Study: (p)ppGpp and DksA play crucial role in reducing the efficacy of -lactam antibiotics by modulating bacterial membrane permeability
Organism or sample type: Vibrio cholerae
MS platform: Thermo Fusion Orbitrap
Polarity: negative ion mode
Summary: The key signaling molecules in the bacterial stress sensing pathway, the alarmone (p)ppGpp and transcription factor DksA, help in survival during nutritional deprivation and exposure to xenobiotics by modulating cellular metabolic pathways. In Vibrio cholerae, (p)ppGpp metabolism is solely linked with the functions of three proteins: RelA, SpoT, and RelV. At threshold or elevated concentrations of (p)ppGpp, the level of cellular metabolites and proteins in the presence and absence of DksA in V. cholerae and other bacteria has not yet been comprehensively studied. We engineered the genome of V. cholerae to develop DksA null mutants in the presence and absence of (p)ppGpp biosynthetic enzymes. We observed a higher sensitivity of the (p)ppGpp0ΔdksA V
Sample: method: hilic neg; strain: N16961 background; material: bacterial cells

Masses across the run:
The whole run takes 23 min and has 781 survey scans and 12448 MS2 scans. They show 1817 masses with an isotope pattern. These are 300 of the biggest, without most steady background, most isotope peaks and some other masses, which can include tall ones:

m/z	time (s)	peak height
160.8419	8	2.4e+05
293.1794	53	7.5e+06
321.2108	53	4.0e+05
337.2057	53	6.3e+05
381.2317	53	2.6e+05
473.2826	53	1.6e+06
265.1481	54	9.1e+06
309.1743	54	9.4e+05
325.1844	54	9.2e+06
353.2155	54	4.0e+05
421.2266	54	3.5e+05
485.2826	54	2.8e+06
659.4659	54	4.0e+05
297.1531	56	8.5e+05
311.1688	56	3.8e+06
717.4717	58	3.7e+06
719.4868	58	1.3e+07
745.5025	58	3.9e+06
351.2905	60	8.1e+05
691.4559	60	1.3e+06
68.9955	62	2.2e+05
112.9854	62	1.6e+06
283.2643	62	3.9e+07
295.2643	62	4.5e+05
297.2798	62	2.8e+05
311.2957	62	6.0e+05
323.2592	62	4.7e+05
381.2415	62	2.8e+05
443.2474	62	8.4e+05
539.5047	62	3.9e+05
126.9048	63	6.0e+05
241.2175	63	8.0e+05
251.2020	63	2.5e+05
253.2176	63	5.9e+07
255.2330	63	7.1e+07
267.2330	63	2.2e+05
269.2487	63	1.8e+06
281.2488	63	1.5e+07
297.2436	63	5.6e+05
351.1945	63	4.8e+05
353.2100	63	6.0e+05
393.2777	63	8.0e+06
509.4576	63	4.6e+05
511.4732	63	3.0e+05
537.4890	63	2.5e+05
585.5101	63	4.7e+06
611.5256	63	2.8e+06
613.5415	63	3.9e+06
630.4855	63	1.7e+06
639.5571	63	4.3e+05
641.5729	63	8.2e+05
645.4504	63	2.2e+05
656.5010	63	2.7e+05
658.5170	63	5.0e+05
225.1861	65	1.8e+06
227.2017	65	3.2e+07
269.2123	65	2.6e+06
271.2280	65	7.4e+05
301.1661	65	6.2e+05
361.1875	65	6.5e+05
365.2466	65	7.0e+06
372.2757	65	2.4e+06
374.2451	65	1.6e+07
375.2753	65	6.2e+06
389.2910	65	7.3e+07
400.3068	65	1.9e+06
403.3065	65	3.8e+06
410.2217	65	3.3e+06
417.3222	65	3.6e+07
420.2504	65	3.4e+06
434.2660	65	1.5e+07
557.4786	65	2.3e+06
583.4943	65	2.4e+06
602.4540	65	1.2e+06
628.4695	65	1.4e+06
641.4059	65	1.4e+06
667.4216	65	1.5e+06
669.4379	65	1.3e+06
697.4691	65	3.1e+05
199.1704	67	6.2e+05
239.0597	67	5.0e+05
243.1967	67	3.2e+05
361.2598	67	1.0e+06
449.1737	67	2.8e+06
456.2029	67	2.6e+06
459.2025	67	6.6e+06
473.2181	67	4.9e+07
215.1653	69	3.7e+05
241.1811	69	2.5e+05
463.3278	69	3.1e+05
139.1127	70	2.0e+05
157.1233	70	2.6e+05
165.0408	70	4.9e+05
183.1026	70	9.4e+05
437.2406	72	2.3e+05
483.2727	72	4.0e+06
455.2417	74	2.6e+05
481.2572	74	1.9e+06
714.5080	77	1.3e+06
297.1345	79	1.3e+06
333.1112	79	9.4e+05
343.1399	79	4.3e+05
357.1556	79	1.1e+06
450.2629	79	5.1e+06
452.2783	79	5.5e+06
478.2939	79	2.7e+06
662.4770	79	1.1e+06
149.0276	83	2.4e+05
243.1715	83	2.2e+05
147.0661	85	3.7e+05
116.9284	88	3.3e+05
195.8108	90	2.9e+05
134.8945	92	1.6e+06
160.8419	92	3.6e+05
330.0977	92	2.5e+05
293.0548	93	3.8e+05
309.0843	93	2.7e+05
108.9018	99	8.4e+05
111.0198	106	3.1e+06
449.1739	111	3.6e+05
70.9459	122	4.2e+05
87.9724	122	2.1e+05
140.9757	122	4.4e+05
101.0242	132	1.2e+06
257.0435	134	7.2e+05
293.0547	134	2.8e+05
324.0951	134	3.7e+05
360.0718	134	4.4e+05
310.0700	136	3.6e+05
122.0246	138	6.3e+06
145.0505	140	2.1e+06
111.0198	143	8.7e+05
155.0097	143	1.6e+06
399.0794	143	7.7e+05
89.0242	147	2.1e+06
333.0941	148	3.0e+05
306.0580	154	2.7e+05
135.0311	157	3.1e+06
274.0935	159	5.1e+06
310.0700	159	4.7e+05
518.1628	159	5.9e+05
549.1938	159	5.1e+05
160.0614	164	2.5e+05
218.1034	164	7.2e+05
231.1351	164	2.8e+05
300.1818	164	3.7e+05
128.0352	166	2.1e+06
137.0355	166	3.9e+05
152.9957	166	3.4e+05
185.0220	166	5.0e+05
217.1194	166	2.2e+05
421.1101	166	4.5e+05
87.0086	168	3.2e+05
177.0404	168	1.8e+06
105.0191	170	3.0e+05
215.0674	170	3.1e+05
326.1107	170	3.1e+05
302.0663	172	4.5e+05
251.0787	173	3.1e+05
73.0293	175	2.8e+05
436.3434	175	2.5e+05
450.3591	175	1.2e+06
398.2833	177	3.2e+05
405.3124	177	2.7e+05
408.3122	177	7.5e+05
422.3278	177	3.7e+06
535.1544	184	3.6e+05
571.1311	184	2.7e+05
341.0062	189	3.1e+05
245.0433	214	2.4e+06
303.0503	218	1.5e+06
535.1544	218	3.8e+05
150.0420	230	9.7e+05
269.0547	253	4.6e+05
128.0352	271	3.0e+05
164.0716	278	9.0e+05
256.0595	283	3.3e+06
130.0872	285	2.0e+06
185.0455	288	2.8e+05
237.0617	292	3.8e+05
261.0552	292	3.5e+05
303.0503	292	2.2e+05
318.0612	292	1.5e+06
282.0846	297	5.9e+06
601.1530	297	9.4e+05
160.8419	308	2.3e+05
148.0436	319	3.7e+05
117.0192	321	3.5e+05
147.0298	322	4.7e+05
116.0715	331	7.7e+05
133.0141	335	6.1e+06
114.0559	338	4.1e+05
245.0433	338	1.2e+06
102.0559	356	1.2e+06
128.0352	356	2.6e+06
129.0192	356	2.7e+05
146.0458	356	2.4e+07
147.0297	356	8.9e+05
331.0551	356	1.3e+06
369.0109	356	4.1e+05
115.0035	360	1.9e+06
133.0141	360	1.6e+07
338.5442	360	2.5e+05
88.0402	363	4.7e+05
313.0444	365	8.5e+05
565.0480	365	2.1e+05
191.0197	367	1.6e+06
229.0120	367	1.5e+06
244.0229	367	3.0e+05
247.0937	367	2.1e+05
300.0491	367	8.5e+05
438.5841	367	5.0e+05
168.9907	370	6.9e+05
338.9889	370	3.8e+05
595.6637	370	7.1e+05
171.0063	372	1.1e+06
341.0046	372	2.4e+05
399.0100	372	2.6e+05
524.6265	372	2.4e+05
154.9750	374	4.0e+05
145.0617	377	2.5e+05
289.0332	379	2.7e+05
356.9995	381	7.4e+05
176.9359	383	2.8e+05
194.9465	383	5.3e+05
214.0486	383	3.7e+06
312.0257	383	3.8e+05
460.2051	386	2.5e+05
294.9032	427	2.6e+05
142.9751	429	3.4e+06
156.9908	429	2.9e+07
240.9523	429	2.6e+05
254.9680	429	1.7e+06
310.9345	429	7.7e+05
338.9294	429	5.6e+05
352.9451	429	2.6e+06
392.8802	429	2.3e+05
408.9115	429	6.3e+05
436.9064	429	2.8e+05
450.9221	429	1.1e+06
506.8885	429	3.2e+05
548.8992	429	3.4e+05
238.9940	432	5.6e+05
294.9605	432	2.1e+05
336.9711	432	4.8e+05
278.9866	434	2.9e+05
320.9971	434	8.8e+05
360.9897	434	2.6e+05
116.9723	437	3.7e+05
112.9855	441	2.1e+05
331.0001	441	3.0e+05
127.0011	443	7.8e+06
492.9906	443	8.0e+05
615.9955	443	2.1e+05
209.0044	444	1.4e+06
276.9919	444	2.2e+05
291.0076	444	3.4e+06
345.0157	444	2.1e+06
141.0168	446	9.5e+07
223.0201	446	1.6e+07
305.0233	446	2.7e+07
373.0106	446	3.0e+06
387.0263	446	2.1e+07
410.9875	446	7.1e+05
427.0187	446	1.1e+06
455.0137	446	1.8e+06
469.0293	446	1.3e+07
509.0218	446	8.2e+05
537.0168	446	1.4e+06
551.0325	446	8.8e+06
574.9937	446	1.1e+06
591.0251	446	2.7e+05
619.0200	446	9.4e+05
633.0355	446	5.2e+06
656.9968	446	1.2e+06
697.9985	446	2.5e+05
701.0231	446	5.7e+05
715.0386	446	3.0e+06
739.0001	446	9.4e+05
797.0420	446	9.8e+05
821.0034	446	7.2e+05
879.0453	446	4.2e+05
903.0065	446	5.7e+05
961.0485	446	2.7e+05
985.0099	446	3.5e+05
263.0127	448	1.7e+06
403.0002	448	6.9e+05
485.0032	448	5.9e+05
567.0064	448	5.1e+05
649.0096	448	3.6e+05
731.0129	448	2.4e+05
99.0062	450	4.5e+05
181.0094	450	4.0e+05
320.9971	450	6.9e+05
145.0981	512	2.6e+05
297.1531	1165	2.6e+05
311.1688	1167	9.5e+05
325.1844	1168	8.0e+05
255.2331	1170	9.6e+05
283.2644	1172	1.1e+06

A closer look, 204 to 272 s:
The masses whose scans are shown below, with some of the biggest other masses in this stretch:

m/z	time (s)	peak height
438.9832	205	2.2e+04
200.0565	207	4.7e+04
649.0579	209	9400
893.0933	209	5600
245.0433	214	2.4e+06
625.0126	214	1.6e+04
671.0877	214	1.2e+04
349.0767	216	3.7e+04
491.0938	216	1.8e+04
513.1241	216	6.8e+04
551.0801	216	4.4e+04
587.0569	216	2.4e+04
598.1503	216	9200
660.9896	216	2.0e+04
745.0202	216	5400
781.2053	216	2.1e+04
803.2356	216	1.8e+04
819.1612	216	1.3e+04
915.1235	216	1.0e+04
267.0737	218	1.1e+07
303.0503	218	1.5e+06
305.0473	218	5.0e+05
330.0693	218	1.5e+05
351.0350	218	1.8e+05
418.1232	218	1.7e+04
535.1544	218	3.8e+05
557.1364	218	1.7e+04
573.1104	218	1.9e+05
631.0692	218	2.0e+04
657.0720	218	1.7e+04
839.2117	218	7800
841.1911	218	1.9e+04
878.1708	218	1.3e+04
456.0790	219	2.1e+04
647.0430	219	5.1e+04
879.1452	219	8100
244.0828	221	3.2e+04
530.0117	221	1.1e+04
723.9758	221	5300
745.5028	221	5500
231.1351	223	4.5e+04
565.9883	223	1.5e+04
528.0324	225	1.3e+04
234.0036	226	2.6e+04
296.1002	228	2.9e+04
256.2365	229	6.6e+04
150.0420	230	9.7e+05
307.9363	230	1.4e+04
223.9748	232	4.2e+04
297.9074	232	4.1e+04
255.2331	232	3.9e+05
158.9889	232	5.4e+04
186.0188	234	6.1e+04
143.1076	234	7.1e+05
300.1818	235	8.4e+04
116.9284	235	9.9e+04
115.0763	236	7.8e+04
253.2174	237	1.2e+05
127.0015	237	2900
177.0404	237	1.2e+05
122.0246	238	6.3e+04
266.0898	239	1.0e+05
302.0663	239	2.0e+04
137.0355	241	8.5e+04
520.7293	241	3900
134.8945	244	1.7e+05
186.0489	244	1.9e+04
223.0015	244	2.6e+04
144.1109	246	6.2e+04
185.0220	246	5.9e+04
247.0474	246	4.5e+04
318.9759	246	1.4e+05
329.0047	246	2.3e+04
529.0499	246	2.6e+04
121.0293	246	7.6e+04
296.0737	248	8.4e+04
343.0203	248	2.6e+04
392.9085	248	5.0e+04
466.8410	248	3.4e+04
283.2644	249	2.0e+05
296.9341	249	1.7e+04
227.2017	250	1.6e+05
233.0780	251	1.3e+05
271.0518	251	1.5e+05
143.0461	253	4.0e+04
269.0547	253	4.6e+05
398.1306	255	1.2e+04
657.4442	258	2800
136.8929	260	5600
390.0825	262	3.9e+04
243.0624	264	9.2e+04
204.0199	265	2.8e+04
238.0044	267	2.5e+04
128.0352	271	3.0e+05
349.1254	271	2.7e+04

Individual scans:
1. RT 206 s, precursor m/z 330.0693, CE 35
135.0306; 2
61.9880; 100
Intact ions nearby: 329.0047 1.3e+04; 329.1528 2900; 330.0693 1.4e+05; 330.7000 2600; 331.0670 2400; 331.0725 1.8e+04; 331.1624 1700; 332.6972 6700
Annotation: Level 4: C10H12N5O8-.

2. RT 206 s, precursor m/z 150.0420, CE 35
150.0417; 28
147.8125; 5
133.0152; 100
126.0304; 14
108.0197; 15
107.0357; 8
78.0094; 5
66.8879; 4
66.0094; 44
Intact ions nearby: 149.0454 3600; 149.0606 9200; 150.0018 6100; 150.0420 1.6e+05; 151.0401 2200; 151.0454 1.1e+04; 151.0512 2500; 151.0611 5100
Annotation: guanine, C5H5N5O, [M-H]-, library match (level 2). SMILES Nc1nc2nc[nH]c2c(=O)[nH]1.
Peaks: 78.0094: C3N3- (C2H4N2O lost); 107.0357: C4H3N4- (HNCO lost); 108.0197: C4H2N3O- (CH2N2 lost); 150.0417: precursor

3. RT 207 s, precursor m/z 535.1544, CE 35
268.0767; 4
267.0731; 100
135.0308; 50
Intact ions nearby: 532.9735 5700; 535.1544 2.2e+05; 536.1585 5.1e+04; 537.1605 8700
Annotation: Composition C20H23N8O10-; not identified further.
Peaks: 135.0308: C5H3N4O-

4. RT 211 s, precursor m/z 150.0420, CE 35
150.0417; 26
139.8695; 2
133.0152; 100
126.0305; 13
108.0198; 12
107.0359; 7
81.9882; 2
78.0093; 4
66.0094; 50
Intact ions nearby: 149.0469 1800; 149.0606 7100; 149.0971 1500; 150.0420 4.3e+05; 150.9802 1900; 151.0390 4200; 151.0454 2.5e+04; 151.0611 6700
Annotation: guanine, C5H5N5O, [M-H]-, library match (level 2). SMILES Nc1nc2nc[nH]c2c(=O)[nH]1.
Peaks: 78.0093: C3N3- (C2H4N2O lost); 107.0359: C4H3N4- (HNCO lost); 108.0198: C4H2N3O- (CH2N2 lost); 150.0417: precursor

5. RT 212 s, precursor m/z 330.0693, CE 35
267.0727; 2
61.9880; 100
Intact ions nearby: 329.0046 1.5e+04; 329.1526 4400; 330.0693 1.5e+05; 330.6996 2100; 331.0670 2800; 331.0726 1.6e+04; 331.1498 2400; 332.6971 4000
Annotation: Precursor ion composition C10H12N5O8-; no structure assigned.

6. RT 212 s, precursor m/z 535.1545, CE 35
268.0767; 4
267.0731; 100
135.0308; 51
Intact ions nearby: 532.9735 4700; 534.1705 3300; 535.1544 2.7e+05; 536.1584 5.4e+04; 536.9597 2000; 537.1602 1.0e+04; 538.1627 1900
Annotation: Composition C20H23N8O10-; not identified further. Class: Purine nucleosides.
Peaks: 135.0308: C5H3N4O-

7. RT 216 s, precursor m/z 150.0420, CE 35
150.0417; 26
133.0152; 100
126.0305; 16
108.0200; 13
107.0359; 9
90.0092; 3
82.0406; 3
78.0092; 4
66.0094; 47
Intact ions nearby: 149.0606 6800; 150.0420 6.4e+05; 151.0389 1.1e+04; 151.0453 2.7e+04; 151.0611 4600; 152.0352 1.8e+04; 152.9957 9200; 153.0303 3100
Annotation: [M-H]-, C5H5N5O, [nH]1cnc2nc(N)[nH]c(=O)c12, guanine [level 2].
Peaks: 78.0092: C3N3- (C2H4N2O lost); 82.0406: C3H4N3- (C2N2O lost); 90.0092: C4N3- (CH4N2O lost); 107.0359: C4H3N4- (HNCO lost); 108.0200: C4H2N3O- (CH2N2 lost); 150.0417: precursor

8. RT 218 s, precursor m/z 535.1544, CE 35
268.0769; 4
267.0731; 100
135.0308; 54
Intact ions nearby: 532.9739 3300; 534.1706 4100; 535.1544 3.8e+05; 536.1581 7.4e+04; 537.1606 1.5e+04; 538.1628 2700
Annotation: Composition C20H23N8O10-; not identified further.
Peaks: 135.0308: C5H3N4O-

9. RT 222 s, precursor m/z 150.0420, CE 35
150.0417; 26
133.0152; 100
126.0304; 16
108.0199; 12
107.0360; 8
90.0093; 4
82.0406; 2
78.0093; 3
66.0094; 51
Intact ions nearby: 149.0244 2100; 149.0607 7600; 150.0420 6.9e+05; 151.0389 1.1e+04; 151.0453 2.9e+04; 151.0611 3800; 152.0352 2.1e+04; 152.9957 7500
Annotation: Neutral formula C5H5N5O ([M-H]-); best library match guanine, SMILES Nc1nc2nc[nH]c2c(=O)[nH]1.
Peaks: 78.0093: C3N3- (C2H4N2O lost); 82.0406: C3H4N3- (C2N2O lost); 90.0093: C4N3- (CH4N2O lost); 107.0360: C4H3N4- (HNCO lost); 108.0199: C4H2N3O- (CH2N2 lost); 150.0417: precursor

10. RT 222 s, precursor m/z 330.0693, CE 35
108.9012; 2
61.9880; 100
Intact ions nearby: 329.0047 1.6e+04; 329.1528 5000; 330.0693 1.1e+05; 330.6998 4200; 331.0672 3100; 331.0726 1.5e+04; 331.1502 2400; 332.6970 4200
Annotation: The ion is best explained as C10H12N5O8-.

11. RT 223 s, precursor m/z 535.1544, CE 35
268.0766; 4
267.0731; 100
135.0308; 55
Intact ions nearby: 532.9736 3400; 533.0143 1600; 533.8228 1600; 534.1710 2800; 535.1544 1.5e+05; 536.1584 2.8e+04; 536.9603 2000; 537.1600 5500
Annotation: Composition C20H23N8O10-; not identified further.
Peaks: 135.0308: C5H3N4O-

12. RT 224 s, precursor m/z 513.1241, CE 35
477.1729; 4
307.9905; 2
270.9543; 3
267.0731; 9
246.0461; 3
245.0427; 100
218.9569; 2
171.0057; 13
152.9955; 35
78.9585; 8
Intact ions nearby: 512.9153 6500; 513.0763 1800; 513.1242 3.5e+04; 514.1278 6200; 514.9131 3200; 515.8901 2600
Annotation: C16H26N4O13P- fits the precursor's mass; [M-H]- of C16H27N4O13P. Structure not assigned.
Peaks: 78.9585: O3P-; 152.9955: C3H6O5P-; 171.0057: C3H8O6P-; 245.0427: C6H14O8P-; 267.0731: C10H11N4O5-

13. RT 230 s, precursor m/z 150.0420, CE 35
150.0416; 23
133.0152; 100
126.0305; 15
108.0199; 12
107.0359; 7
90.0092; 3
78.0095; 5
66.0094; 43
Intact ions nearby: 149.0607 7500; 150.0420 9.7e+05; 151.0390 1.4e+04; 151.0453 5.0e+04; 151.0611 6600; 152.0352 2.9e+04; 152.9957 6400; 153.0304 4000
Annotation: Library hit: guanine; C5H5N5O; [M-H]-; Nc1nc2nc[nH]c2c(=O)[nH]1.
Peaks: 78.0095: C3N3- (C2H4N2O lost); 90.0092: C4N3- (CH4N2O lost); 107.0359: C4H3N4- (HNCO lost); 108.0199: C4H2N3O- (CH2N2 lost); 150.0416: precursor

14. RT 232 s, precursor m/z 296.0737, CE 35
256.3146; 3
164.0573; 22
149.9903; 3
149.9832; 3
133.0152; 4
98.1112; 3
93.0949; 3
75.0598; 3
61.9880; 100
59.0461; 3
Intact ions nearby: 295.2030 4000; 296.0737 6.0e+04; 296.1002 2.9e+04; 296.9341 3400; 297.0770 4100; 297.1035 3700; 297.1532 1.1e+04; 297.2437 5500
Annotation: Candidate ion formulas, none certain: C8H14N3O9-, score 0.54. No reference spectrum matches.

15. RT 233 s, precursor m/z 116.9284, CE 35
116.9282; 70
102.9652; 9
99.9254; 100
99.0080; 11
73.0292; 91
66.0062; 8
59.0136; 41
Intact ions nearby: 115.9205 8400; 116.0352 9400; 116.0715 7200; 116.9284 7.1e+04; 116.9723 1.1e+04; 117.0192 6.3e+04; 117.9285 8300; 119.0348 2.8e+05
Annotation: No confident formula. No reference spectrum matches. The spectrum may be mixed.

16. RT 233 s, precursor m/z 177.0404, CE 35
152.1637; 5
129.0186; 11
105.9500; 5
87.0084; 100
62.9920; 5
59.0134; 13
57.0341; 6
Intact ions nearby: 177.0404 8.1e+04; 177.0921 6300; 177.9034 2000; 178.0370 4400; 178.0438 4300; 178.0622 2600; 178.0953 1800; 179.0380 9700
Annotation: [M-H]- of C6H10O6; best candidate, uncertain: 2-keto-3-deoxy-d-gluconic acid, O=C(O)C(=O)CC(O)C(O)CO.
Peaks: 57.0341: C3H5O-; 59.0134: C2H3O2-; 87.0084: C3H3O3- (C3H6O3 lost); 129.0186: C5H5O4- (CH4O2 lost)
Ranked candidates for C6H10O6 [M-H]-: 2-keto-3-deoxy-d-gluconic acid, O=C(O)C(=O)CC(O)C(O)CO, p=66%; 2,4-dihydroxy-5-(hydroxymethyl)oxolane-2-carboxylic acid, O=C(O)C1(O)CC(O)C(CO)O1, p=4%; something else, p=30%

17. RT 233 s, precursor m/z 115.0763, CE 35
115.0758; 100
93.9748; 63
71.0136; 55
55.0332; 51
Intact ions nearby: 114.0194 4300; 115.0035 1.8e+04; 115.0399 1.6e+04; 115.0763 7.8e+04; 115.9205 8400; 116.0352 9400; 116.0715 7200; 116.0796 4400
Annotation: Composition C6H11O2-; not identified further. This scan alone may not settle the call.

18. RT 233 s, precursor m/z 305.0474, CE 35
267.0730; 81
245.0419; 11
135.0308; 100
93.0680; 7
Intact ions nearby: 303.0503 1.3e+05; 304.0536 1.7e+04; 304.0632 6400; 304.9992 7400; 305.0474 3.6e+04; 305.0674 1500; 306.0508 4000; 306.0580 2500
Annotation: C10H12ClN4O5-; most likely C10H13ClN4O5 as [M-H]-. No structure assigned. The selected precursor is its M+2 isotope peak.

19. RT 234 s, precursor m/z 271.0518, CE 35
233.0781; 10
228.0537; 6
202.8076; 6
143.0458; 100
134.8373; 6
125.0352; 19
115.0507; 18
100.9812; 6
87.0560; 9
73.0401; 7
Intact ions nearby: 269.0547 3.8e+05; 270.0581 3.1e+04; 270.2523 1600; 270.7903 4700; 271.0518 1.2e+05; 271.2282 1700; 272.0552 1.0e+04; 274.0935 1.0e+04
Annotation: C8H14ClN2O6-; most likely C8H14N2O6 as [M+Cl]-. No structure assigned. The selected precursor is its M+2 isotope peak.

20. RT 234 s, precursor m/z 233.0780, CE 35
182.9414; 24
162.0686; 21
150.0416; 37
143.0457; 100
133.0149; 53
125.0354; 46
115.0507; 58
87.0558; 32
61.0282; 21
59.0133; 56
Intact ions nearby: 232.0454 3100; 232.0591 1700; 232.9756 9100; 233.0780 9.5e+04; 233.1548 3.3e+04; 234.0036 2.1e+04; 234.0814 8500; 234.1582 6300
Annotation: Best ion formula, uncertain: C8H13N2O6-. This scan alone may not settle the call.
Peaks: 59.0133: C2H3O2-; 87.0558: C3H7N2O-; 115.0507: C4H7N2O2-; 125.0354: C5H5N2O2-; 143.0457: C5H7N2O3- (C3H6O3 lost)

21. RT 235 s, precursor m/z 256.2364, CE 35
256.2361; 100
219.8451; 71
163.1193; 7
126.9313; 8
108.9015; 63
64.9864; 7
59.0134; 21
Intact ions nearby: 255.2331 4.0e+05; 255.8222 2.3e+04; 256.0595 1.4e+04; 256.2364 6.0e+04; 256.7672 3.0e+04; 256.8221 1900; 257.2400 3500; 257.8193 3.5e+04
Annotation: Composition C16H31O2-; not identified further. The selected precursor is its M+1 isotope peak. The spectrum may be mixed.

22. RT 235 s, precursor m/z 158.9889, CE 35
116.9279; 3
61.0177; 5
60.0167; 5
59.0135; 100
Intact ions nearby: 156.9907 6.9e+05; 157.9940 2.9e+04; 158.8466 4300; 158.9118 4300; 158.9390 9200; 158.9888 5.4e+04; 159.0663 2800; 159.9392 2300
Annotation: Candidate ion formulas, none certain: C3H8ClO3S-, score 0.09. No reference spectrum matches.

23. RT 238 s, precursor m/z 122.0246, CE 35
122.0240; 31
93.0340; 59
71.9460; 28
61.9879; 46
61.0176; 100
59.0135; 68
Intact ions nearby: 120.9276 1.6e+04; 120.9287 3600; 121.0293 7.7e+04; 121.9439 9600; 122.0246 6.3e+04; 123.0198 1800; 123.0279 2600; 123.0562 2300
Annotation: Best ion formula, uncertain: C6H4NO2-. This scan alone may not settle the call.

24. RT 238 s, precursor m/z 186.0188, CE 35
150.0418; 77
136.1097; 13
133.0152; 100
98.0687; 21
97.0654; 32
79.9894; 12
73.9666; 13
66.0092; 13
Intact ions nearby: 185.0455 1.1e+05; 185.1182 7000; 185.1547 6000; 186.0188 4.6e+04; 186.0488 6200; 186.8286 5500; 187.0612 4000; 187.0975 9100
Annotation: This mass peaks at the same time as that of scan 2, and together they fit one molecule, C5H5N5O, as [M-H]- there and [M+Cl]- here. [M+Cl]- of C5H5N5O; best candidate, uncertain: guanine, Nc1nc(O)c2[nH]cnc2n1.
Peaks: 150.0418: C5H4N5O- (HCl lost)
Ranked candidates for C5H5N5O [M+Cl]-: guanine, Nc1nc(O)c2[nH]cnc2n1, p=57%; something else, p=43%

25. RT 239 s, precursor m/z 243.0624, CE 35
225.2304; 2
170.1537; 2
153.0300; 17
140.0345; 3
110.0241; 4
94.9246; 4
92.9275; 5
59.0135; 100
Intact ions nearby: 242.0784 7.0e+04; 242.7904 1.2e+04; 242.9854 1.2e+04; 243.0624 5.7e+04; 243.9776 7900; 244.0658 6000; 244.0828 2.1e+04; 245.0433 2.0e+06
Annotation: [M-H]- of C9H12N2O6; best candidate, uncertain: Pseudouridine, O=c1[nH]cc(C2OC(CO)C(O)C2O)c(=O)[nH]1.
Peaks: 59.0135: C2H3O2-; 153.0300: C6H5N2O3- (C3H6O3 lost)
Ranked candidates for C9H12N2O6 [M-H]-: Pseudouridine, O=c1[nH]cc(C2OC(CO)C(O)C2O)c(=O)[nH]1, p=60%; O=c1cc(C2OC(CO)C(O)C2O)[nH]c(=O)[nH]1, p=4%; something else, p=36%

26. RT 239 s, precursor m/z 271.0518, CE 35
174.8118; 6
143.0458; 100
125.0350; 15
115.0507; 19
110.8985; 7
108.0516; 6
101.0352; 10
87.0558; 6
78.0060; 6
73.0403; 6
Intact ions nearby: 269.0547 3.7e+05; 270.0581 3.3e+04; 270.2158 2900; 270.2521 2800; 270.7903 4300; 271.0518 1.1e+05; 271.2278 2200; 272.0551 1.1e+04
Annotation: C8H14ClN2O6-; most likely C8H14N2O6 as [M+Cl]-. No structure assigned. The selected precursor is its M+2 isotope peak.

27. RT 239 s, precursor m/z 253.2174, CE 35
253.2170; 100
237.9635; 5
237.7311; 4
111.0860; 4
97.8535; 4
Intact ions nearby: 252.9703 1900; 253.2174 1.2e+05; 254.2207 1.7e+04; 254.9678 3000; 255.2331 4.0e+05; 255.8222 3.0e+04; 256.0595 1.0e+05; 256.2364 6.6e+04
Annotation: Best ion formula, uncertain: C16H29O2-.

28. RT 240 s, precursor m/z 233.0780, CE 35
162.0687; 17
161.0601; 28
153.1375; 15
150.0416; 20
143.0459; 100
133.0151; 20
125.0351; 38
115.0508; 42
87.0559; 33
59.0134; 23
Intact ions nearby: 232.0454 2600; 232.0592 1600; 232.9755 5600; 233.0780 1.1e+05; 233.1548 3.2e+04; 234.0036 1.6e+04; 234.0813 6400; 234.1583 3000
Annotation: Composition C8H13N2O6-; not identified further. This scan alone may not settle the call.
Peaks: 59.0134: C2H3O2-; 87.0559: C3H7N2O-; 115.0508: C4H7N2O2-; 125.0351: C5H5N2O2-; 143.0459: C5H7N2O3- (C3H6O3 lost)

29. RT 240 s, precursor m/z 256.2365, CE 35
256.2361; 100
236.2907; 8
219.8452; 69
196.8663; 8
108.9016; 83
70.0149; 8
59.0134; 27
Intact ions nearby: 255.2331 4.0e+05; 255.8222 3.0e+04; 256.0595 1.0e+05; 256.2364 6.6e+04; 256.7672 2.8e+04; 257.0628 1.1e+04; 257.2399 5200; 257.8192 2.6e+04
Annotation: Composition C16H31O2-; not identified further. The selected precursor is its M+1 isotope peak. The spectrum may be mixed.

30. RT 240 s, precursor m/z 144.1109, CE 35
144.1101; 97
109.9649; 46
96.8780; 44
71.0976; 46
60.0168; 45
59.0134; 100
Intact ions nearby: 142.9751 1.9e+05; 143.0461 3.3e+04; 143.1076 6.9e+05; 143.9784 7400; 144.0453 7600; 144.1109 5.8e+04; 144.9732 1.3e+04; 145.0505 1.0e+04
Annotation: Composition C8H15O2-; not identified further. The selected precursor is its M+1 isotope peak.

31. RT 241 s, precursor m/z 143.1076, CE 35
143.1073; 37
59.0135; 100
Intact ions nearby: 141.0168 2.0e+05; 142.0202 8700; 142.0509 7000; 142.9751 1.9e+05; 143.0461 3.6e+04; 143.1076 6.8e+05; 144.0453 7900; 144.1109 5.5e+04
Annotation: C8H15O2-; most likely C8H16O2 as [M-H]-. No structure assigned.
Peaks: 59.0135: C2H3O2- (C6H12 lost); 143.1073: precursor
Ranked candidates for C8H16O2 [M-H]-: Hexyl acetate, CCCCCCOC(C)=O, p=25%; something else, p=75%

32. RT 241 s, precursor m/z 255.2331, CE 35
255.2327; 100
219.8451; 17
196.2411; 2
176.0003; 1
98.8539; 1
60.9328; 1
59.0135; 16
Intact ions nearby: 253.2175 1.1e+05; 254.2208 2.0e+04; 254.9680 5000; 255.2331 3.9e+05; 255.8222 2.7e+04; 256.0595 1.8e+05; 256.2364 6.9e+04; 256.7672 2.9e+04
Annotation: Best ion formula, uncertain: C16H31O2-.

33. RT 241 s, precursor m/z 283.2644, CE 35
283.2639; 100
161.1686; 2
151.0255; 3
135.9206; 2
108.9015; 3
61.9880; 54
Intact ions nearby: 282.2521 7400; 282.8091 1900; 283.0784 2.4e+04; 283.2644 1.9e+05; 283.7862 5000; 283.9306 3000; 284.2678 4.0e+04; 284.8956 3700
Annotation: Best ion formula, uncertain: C18H35O2-. This scan alone may not settle the call.

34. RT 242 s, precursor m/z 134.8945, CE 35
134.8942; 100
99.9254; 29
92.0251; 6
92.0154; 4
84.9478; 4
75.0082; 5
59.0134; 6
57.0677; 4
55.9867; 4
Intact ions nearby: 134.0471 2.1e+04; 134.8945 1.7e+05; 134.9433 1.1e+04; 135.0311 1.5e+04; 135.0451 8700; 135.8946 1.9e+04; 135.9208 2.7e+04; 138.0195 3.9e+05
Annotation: No confident formula. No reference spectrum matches.

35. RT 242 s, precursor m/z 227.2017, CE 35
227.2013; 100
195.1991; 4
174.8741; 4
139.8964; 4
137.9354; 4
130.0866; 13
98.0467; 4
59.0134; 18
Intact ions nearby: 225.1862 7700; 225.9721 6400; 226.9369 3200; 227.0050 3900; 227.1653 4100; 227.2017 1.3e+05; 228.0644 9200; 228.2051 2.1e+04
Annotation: C14H27O2-; most likely C14H28O2 as [M-H]-. No structure assigned.

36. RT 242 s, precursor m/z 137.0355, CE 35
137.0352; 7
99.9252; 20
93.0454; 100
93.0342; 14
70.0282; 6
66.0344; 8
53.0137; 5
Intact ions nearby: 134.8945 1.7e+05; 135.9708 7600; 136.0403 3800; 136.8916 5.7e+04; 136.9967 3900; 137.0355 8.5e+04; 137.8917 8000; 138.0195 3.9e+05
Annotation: C6H5N2O2-; most likely C6H6N2O2 as [M-H]-. No structure assigned.
Peaks: 53.0137: C2HN2- (C4H4O2 lost); 66.0344: C4H4N- (C2HNO2 lost); 93.0454: C5H5N2- (CO2 lost); 137.0352: precursor
Ranked candidates for C6H6N2O2 [M-H]-: Urocanic acid, O=C(O)C=Cc1cnc[nH]1, p=25%; 2-aminonicotinic acid, Nc1ncccc1C(=O)O, p=8%; 6-aminonicotinic acid, Nc1ccc(C(=O)O)cn1, p=3%; something else, p=64%

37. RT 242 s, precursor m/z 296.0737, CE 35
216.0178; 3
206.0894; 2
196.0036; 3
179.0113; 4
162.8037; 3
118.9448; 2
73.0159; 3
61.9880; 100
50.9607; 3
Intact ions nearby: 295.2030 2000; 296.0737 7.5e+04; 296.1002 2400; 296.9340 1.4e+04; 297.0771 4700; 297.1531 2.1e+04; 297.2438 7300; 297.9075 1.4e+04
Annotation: Comes out with scan 20, and the two masses fit one molecule, C8H14N2O6, as [M-H]- there and [M+NO3]- here. Without that clue: Candidate ion formulas, none certain: C8H14N3O9-, score 0.55. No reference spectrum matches.

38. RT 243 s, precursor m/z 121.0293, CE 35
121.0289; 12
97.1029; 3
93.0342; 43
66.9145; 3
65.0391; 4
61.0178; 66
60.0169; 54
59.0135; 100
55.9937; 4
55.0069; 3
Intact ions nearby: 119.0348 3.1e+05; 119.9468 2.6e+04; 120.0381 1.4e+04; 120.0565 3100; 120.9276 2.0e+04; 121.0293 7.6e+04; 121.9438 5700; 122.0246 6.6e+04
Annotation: C7H5O2-; most likely C7H6O2 as [M-H]-. No structure assigned.

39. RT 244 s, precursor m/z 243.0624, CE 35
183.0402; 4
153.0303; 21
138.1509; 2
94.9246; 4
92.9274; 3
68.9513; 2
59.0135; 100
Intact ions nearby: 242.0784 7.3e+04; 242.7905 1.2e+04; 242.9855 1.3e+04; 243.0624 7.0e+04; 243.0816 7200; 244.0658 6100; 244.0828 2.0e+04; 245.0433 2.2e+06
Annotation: [M-H]- of C9H12N2O6; best candidate, uncertain: Pseudouridine, O=c1[nH]cc(C2OC(CO)C(O)C2O)c(=O)[nH]1.
Peaks: 59.0135: C2H3O2-; 153.0303: C6H5N2O3- (C3H6O3 lost)
Ranked candidates for C9H12N2O6 [M-H]-: Pseudouridine, O=c1[nH]cc(C2OC(CO)C(O)C2O)c(=O)[nH]1, p=60%; O=c1cc(C2OC(CO)C(O)C2O)[nH]c(=O)[nH]1, p=4%; something else, p=36%

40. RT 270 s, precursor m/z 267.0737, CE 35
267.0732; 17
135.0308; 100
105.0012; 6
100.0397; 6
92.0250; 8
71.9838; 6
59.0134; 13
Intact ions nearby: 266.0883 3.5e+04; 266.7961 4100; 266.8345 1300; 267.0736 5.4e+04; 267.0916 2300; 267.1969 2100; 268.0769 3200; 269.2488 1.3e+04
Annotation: [M-H]- of C10H12N4O5; best candidate, uncertain: Inosine, O=c1nc[nH]c2c1ncn2C1OC(CO)C(O)C1O.
Peaks: 59.0134: C2H3O2-; 92.0250: C4H2N3-; 100.0397: C4H6NO2-; 135.0308: C5H3N4O-; 267.0732: precursor
Ranked candidates for C10H12N4O5 [M-H]-: Inosine, O=c1nc[nH]c2c1ncn2C1OC(CO)C(O)C1O, p=59%; Allopurinol riboside, OCC1OC(n2ncc3c(O)ncnc32)C(O)C1O, p=17%; 2-(hydroxymethyl)-5-(7H-purin-6-yloxy)oxolane-3,4-diol, OCC1OC(Oc2ncnc3nc[nH]c23)C(O)C1O, p=4%; 2-(6-hydroxypurin-9-yl)oxane-3,4,5-triol, Oc1ncnc2c1ncn2C1OCC(O)C(O)C1O, p=3%; 2-(hydroxymethyl)-5-(2-hydroxypurin-9-yl)oxolane-3,4-diol, O=c1nc2c(c[nH]1)ncn2C1OC(CO)C(O)C1O, p=3%; something else, p=14%

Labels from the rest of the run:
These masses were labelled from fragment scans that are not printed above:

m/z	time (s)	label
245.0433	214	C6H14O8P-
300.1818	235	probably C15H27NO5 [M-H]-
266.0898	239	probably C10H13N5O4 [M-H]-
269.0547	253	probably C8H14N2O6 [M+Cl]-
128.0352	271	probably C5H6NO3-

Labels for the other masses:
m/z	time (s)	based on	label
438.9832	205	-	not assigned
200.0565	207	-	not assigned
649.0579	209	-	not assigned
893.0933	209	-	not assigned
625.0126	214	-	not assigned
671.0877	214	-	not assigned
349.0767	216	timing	probably [M-H+CH3COONa]- of the molecule that gives 267.0737 (tentatively Inosine)
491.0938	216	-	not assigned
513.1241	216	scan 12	probably C16H27N4O13P [M-H]-
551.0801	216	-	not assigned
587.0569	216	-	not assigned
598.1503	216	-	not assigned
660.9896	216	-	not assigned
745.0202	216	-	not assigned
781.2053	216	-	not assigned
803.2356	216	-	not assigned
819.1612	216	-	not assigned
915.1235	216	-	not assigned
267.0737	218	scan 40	tentatively Inosine, C10H12N4O5 [M-H]-
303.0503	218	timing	probably [M+Cl]- of the molecule that gives 267.0737 (tentatively Inosine)
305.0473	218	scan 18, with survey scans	probably an isotope peak of 303.0503
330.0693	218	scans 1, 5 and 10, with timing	probably [M+NO3]- of the molecule that gives 267.0737 (tentatively Inosine)
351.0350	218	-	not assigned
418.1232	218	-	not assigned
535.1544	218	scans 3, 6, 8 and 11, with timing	probably [2M-H]- of the molecule that gives 267.0737 (tentatively Inosine)
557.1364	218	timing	probably [2M+Na-2H]- of the molecule that gives 267.0737 (tentatively Inosine)
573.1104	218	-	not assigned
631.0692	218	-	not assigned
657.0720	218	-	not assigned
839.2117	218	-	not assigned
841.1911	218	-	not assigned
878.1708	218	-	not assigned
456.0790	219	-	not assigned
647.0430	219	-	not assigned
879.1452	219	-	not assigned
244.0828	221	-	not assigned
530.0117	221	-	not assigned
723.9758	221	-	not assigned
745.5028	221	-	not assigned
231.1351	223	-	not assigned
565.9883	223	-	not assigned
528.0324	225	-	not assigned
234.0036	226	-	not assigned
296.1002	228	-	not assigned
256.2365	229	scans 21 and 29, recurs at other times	perhaps an isotope peak of C16H31O2- (perhaps background, or a peak's tail)
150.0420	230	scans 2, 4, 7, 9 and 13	putatively guanine, C5H5N5O [M-H]-
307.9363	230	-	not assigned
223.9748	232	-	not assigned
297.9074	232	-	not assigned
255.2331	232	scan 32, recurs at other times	tentatively C16H31O2- (perhaps background, or a peak's tail)
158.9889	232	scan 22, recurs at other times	not assigned (perhaps background, or a peak's tail)
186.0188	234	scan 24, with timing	probably [M+Cl]- of the molecule that gives 150.0420 (putatively guanine)
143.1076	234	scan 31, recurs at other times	probably C8H16O2 [M-H]- (perhaps background, or a peak's tail)
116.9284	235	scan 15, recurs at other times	not assigned (perhaps background, or a peak's tail)
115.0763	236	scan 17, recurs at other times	probably C6H11O2- (perhaps background, or a peak's tail)
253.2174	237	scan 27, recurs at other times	tentatively C16H29O2- (perhaps background, or a peak's tail)
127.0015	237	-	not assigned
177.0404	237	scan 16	tentatively 2-keto-3-deoxy-d-gluconic acid, C6H10O6 [M-H]-
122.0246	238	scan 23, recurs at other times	tentatively C6H4NO2- (perhaps background, or a peak's tail)
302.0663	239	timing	probably [M+Cl]- of the molecule that gives 266.0898 (C10H13N5O4)
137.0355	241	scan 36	probably C6H6N2O2 [M-H]-
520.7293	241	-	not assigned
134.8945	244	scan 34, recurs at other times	not assigned (perhaps background, or a peak's tail)
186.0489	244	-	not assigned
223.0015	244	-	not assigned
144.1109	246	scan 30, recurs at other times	perhaps an isotope peak of C8H15O2- (perhaps background, or a peak's tail)
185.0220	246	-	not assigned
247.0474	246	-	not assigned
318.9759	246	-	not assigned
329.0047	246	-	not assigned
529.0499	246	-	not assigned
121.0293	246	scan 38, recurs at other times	probably C7H6O2 [M-H]- (perhaps background, or a peak's tail)
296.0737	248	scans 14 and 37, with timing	probably [M+NO3]- of the molecule that gives 269.0547 (C8H14N2O6)
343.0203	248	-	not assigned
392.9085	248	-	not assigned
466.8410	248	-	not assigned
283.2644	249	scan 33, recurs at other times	tentatively C18H35O2- (perhaps background, or a peak's tail)
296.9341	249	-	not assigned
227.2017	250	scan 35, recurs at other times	probably C14H28O2 [M-H]- (perhaps background, or a peak's tail)
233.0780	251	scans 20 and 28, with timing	probably [M-H]- of the molecule that gives 269.0547 (C8H14N2O6)
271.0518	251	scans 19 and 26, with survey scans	probably an isotope peak of 269.0547
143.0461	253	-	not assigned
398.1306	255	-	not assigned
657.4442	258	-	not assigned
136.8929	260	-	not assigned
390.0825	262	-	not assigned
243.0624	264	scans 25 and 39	tentatively Pseudouridine, C9H12N2O6 [M-H]-
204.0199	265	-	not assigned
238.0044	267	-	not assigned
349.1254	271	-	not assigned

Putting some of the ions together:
- At 218 s, 6 masses probably come from one molecule, tentatively Inosine (C10H12N4O5): 267.0737 [M-H]-, 303.0503 [M+Cl]-, 330.0693 [M+NO3]-, 349.0767 [M-H+CH3COONa]-, 535.1544 [2M-H]- and 557.1364 [2M+Na-2H]-.
- At 230 s, 2 masses probably come from one molecule, putatively guanine (C5H5N5O): 150.0420 [M-H]- and 186.0188 [M+Cl]-.
- At 239 s, 2 masses probably come from one molecule, C10H13N5O4: 266.0898 [M-H]- and 302.0663 [M+Cl]-.
- At 253 s, 3 masses probably come from one molecule, C8H14N2O6: 269.0547 [M+Cl]-, 233.0780 [M-H]- and 296.0737 [M+NO3]-.